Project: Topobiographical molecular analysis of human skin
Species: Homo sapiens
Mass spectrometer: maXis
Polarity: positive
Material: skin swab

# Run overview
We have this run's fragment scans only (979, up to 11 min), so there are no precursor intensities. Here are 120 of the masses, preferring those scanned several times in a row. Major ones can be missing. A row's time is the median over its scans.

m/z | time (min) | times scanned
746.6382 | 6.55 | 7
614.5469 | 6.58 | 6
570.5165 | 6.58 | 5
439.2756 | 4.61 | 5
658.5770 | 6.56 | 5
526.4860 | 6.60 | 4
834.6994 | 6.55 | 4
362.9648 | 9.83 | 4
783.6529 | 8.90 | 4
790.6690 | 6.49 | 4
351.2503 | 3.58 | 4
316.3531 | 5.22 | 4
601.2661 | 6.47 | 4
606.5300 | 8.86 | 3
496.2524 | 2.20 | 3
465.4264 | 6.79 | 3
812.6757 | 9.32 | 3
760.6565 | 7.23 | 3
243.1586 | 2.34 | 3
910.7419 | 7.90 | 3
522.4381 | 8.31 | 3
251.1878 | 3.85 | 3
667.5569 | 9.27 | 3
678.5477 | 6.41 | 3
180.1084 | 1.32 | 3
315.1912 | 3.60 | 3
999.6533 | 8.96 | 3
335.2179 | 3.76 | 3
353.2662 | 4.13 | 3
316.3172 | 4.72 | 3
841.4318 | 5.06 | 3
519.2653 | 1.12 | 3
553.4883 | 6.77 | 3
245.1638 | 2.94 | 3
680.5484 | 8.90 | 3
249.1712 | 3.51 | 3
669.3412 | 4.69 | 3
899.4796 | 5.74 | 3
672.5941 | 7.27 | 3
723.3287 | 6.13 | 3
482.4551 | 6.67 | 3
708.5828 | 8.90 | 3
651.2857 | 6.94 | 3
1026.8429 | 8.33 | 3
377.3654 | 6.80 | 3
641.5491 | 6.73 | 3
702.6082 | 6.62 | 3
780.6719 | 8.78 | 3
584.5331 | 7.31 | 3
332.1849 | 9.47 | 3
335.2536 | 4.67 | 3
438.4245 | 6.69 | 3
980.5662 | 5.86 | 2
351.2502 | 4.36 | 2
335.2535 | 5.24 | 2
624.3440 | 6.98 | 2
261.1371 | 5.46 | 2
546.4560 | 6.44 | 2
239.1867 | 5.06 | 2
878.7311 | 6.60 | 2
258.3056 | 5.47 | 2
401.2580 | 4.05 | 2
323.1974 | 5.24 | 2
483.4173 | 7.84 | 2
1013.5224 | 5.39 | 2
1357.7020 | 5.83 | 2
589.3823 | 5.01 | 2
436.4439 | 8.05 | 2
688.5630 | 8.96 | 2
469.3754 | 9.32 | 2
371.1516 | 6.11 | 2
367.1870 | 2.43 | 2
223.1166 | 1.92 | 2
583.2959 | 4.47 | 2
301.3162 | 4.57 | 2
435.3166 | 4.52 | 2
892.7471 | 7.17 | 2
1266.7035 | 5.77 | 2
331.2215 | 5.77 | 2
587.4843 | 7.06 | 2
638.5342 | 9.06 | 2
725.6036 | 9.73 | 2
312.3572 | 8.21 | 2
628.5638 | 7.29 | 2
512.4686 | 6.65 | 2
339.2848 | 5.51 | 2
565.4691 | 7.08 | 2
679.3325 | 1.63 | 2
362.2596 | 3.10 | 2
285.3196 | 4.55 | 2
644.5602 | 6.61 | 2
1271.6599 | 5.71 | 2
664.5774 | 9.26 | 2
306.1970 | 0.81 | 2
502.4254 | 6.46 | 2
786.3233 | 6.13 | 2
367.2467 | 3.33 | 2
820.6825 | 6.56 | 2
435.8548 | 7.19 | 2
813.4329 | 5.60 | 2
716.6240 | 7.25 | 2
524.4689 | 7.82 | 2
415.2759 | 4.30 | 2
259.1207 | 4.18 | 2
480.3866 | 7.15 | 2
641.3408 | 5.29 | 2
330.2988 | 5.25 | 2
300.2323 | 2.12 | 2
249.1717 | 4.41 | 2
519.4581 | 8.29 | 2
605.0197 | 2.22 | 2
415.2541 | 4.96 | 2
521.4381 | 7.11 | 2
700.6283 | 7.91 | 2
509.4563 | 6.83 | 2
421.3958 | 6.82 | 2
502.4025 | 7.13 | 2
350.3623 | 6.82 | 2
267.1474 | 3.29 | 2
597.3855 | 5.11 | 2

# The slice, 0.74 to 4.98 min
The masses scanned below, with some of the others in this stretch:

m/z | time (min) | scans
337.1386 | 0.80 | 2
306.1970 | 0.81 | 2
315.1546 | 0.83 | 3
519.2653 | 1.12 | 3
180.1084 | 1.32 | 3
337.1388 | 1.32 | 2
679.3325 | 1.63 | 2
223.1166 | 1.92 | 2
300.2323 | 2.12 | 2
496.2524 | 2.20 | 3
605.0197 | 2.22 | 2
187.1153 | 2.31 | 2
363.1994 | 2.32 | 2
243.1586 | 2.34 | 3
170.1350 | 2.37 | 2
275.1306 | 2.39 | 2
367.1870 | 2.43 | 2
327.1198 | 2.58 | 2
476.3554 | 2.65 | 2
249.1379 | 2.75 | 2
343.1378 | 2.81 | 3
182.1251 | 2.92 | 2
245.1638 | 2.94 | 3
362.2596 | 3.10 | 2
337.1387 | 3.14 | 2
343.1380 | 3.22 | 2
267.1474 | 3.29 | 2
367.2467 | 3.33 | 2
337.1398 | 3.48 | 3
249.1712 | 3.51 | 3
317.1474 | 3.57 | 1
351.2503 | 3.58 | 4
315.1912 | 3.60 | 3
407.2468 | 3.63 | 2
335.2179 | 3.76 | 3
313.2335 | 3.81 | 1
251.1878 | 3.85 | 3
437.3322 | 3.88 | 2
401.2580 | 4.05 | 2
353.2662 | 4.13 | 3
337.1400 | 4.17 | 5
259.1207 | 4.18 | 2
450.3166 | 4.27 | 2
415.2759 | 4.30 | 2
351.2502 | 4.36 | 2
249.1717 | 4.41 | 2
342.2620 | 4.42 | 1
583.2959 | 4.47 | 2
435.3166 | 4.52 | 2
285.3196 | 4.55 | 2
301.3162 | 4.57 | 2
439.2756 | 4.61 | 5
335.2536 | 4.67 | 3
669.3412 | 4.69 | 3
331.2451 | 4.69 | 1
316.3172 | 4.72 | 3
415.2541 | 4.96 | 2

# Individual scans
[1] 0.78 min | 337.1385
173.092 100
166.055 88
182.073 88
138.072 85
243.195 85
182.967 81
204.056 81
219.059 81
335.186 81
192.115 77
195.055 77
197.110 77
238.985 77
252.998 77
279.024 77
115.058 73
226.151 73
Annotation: Best ion formula, uncertain: C19H22NaO4+. This ion alone may not settle the call.

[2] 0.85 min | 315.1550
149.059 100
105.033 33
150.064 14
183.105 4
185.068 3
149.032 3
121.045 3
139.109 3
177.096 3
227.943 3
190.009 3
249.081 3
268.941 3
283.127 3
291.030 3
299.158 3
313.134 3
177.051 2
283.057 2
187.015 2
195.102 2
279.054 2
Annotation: Best ion formula, uncertain: C17H24NaO4+. (p = 0.54).
Peaks: 149.059 C9H9O2+; 105.033 C7H5O+
Possible structures for C17H24O4 [M+Na]+ (probability): 2-octanoyloxyethyl benzoate, CCCCCCCC(=O)OCCOC(=O)c1ccccc1 (0.19); 2-(2-ethylhexanoyloxy)ethyl benzoate, CCCCC(CC)C(=O)OCCOC(=O)c1ccccc1 (0.05); something else (0.76)

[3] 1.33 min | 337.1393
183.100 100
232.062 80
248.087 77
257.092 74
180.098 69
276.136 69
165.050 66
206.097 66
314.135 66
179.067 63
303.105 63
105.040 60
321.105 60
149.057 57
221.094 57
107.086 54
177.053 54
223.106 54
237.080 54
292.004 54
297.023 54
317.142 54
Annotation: Best ion formula, uncertain: C19H22NaO4+. This ion alone may not settle the call.

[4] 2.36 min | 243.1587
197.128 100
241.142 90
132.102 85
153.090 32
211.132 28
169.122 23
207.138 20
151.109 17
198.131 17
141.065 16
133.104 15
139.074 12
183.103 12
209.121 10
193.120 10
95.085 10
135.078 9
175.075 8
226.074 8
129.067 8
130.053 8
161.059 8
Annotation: Best ion formula, uncertain: C13H23O4+. This ion alone may not settle the call.

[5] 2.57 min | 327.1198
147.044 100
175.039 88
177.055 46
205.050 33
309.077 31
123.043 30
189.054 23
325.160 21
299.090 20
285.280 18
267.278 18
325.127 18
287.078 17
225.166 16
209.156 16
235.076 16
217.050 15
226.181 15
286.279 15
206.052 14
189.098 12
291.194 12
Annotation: Best ion formula, uncertain: C19H19O5+. This scan alone may not settle the call. (p = 0.80).
Peaks: 299.090 C17H15O5+ (C2H4 lost); 235.076 C16H11O2+ (C3H8O3 lost); 217.050 C12H9O4+; 205.050 C11H9O4+; 189.054 C11H9O3+; 177.055 C10H9O3+; 175.039 C10H7O3+; 147.044 C9H7O2+; 123.043 C7H7O2+

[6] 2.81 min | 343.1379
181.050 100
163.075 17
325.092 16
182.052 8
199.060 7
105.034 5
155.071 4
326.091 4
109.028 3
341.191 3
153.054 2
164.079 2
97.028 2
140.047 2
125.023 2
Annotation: Best ion formula, uncertain: C17H19N4O4+. This scan alone may not settle the call. (p = 0.71).
Peaks: 199.060 C10H7N4O+; 163.075 C10H11O2+; 155.071 C8H11O3+; 105.034 C7H5O+

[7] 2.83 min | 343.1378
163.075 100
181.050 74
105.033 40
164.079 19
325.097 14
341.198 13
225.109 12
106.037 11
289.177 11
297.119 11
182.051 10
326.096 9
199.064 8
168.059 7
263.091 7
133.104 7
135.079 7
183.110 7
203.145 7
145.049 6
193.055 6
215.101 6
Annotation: Best ion formula, uncertain: C17H19N4O4+. This scan alone may not settle the call. (p = 0.72).
Peaks: 263.091 C15H11N4O+; 215.101 C9H15N2O4+; 163.075 C10H11O2+; 135.079 C9H11O+; 105.033 C7H5O+

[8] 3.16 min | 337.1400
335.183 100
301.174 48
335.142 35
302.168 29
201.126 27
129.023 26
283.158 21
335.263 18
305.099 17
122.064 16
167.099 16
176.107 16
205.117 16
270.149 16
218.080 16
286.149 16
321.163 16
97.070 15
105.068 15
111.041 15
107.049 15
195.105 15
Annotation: Best ion formula, uncertain: C19H22NaO4+. This ion alone may not settle the call.

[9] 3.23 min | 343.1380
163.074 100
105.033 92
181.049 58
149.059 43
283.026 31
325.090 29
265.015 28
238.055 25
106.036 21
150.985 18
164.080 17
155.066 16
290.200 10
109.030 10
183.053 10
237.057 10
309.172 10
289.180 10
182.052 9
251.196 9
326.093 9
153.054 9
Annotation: Best ion formula, uncertain: C16H23O8+. (p = 0.58).
Peaks: 237.057 C8H13O8+; 181.049 C9H9O4+; 163.074 C10H11O2+; 153.054 C8H9O3+; 149.059 C9H9O2+; 105.033 C7H5O+

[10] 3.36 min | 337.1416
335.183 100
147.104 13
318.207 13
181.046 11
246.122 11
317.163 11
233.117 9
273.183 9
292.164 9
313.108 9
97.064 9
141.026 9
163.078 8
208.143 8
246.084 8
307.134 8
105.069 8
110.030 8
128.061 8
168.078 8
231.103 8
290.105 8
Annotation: Best ion formula, uncertain: C19H22NaO4+. This ion alone may not settle the call.

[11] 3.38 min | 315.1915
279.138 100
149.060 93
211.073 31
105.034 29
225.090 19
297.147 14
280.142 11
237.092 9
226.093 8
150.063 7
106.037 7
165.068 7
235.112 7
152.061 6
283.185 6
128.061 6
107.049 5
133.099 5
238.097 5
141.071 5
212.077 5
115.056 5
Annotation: Probably not a sample metabolite as such: calcium adduct ion, CaC12H32N2O3Na+. (p = 0.53)

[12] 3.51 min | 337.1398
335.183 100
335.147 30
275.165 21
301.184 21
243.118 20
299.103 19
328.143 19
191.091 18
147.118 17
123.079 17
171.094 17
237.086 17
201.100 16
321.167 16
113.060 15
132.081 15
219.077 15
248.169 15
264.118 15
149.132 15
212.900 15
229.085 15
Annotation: Best ion formula, uncertain: C19H22NaO4+. This ion alone may not settle the call.

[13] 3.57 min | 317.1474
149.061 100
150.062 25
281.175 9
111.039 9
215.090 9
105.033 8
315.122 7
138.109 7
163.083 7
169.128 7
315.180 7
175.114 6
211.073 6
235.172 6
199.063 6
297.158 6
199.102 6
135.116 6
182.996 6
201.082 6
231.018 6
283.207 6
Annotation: C17H21N2O4+; most likely C17H20N2O4 as [M+H]+. No structure assigned. This scan alone may not settle the call. (p = 0.71).
Peaks: 211.073 C14H11O2+; 149.061 C9H9O2+; 135.116 C10H15+; 105.033 C7H5O+

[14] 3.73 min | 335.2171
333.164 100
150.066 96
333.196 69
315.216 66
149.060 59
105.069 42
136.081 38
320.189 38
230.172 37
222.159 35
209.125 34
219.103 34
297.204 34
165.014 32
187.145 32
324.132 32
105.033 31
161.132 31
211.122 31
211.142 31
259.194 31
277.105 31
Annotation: Best ion formula, uncertain: C18H32NaO4+. This ion alone may not settle the call.

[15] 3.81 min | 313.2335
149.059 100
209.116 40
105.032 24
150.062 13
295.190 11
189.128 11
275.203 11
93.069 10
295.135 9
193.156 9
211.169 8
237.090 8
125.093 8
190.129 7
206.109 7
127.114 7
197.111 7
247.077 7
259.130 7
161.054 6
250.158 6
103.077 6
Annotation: Best ion formula, uncertain: C18H33O4+. This scan alone may not settle the call. (p = 0.75).
Peaks: 211.169 C13H23O2+; 193.156 C13H21O+; 149.059 C9H9O2+; 105.032 C7H5O+; 93.069 C7H9+

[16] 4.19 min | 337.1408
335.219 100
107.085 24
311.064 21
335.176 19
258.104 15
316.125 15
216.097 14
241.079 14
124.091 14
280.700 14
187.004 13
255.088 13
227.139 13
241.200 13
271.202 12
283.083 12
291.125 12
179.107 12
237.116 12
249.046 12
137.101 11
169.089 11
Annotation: Best ion formula, uncertain: C19H22NaO4+. This ion alone may not settle the call.

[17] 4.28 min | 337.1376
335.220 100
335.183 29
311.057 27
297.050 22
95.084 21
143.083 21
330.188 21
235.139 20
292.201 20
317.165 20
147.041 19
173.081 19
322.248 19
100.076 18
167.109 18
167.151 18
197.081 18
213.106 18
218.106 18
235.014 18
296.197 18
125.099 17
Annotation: Best ion formula, uncertain: C19H22NaO4+. This ion alone may not settle the call.

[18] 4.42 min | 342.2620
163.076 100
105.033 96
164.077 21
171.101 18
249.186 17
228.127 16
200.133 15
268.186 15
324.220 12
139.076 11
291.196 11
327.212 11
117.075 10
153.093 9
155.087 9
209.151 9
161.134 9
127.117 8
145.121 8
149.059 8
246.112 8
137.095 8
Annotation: Best ion formula, uncertain: C19H36NO4+. This scan alone may not settle the call. (p = 0.80).
Peaks: 249.186 C16H25O2+; 209.151 C13H21O2+; 171.101 C9H15O3+; 163.076 C10H11O2+; 149.059 C9H9O2+; 145.121 C8H17O2+; 139.076 C8H11O2+; 137.095 C9H13O+; 105.033 C7H5O+

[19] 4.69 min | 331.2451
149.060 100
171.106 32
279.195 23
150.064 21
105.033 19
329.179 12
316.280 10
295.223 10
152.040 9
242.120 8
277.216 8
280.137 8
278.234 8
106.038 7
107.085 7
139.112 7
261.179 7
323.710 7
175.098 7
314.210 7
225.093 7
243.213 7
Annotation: [M+H]+ of C18H34O5; best candidate, uncertain: 9-(9-hydroxynonoxy)-9-oxononanoic acid, O=C(O)CCCCCCCC(=O)OCCCCCCCCCO. This scan alone may not settle the call. (p = 0.55).
Peaks: 295.223 C18H31O3+ (2 H2O lost); 279.195 C17H27O3+; 277.216 C18H29O2+ (3 H2O lost); 149.060 C9H9O2+; 139.112 C9H15O+; 107.085 C8H11+; 105.033 C7H5O+
Possible structures for C18H34O5 [M+H]+ (probability): 9-(9-hydroxynonoxy)-9-oxononanoic acid, O=C(O)CCCCCCCC(=O)OCCCCCCCCCO (0.55); something else (0.45)

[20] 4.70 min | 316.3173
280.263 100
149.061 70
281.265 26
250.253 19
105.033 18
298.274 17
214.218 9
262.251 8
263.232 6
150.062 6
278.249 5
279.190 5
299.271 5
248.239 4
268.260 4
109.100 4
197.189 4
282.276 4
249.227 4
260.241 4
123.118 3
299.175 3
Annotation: Best ion formula, uncertain: C19H42NO2+. This scan alone may not settle the call. Much of the strong signal is not assigned to this ion.

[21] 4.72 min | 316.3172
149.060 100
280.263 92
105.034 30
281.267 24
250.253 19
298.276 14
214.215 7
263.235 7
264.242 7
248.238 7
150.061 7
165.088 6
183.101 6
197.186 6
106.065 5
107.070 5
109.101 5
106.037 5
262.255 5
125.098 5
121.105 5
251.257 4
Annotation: Best ion formula, uncertain: C19H42NO2+. This scan alone may not settle the call.

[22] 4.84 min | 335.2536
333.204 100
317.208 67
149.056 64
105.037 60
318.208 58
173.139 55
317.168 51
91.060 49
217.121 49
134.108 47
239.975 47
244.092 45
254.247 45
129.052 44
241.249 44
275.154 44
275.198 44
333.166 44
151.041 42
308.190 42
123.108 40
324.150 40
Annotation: Best ion formula, uncertain: C19H36NaO3+. This ion alone may not settle the call.

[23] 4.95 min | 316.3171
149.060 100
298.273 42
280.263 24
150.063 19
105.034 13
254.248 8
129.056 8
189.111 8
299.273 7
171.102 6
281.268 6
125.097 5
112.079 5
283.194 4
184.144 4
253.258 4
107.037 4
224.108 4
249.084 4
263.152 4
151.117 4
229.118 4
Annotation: Best ion formula, uncertain: C19H42NO2+. This scan alone may not settle the call.

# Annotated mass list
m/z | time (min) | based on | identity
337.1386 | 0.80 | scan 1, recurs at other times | tentatively C19H22NaO4+ (perhaps background, or a peak's tail)
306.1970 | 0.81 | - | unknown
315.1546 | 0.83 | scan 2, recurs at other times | tentatively C17H24NaO4+ (perhaps background, or a peak's tail)
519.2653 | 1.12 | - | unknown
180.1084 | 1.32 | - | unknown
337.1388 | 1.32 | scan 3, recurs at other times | tentatively C19H22NaO4+ (perhaps background, or a peak's tail)
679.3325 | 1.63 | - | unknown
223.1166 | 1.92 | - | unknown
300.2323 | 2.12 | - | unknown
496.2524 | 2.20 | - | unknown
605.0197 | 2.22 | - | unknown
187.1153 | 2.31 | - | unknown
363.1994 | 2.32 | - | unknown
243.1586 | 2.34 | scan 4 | tentatively C13H23O4+
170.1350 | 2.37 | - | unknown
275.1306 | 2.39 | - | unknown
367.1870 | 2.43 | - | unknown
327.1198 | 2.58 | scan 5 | tentatively C19H19O5+
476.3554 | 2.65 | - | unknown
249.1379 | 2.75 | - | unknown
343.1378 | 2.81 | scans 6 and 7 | tentatively C17H19N4O4+
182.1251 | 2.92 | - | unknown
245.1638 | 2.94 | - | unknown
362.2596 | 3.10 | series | likely an ethoxylated polymer, in a series with steps of C2H4O
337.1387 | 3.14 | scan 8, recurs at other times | tentatively C19H22NaO4+ (perhaps background, or a peak's tail)
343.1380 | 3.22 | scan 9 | tentatively C16H23O8+
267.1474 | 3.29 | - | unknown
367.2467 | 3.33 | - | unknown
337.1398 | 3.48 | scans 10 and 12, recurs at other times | tentatively C19H22NaO4+ (perhaps background, or a peak's tail)
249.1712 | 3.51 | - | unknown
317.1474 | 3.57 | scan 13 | probably C17H20N2O4 [M+H]+
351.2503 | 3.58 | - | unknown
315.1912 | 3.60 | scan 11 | probably a calcium adduct ion
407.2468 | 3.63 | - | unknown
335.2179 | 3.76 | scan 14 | tentatively C18H32NaO4+
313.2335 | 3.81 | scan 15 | tentatively C18H33O4+
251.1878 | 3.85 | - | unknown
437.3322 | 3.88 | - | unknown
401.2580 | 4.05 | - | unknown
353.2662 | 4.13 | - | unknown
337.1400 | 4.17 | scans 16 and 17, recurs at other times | tentatively C19H22NaO4+ (perhaps background, or a peak's tail)
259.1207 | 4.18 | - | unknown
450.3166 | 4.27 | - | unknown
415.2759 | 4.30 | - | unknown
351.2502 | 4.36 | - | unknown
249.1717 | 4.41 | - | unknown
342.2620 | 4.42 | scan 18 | tentatively C19H36NO4+
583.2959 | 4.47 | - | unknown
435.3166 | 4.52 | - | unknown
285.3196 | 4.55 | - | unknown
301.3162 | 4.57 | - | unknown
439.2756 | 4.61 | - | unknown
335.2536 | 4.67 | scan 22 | tentatively C19H36NaO3+
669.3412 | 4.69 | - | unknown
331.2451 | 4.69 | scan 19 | tentatively 9-(9-hydroxynonoxy)-9-oxononanoic acid, C18H34O5 [M+H]+
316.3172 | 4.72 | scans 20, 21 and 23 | tentatively C19H42NO2+ (the spectrum may be mixed)
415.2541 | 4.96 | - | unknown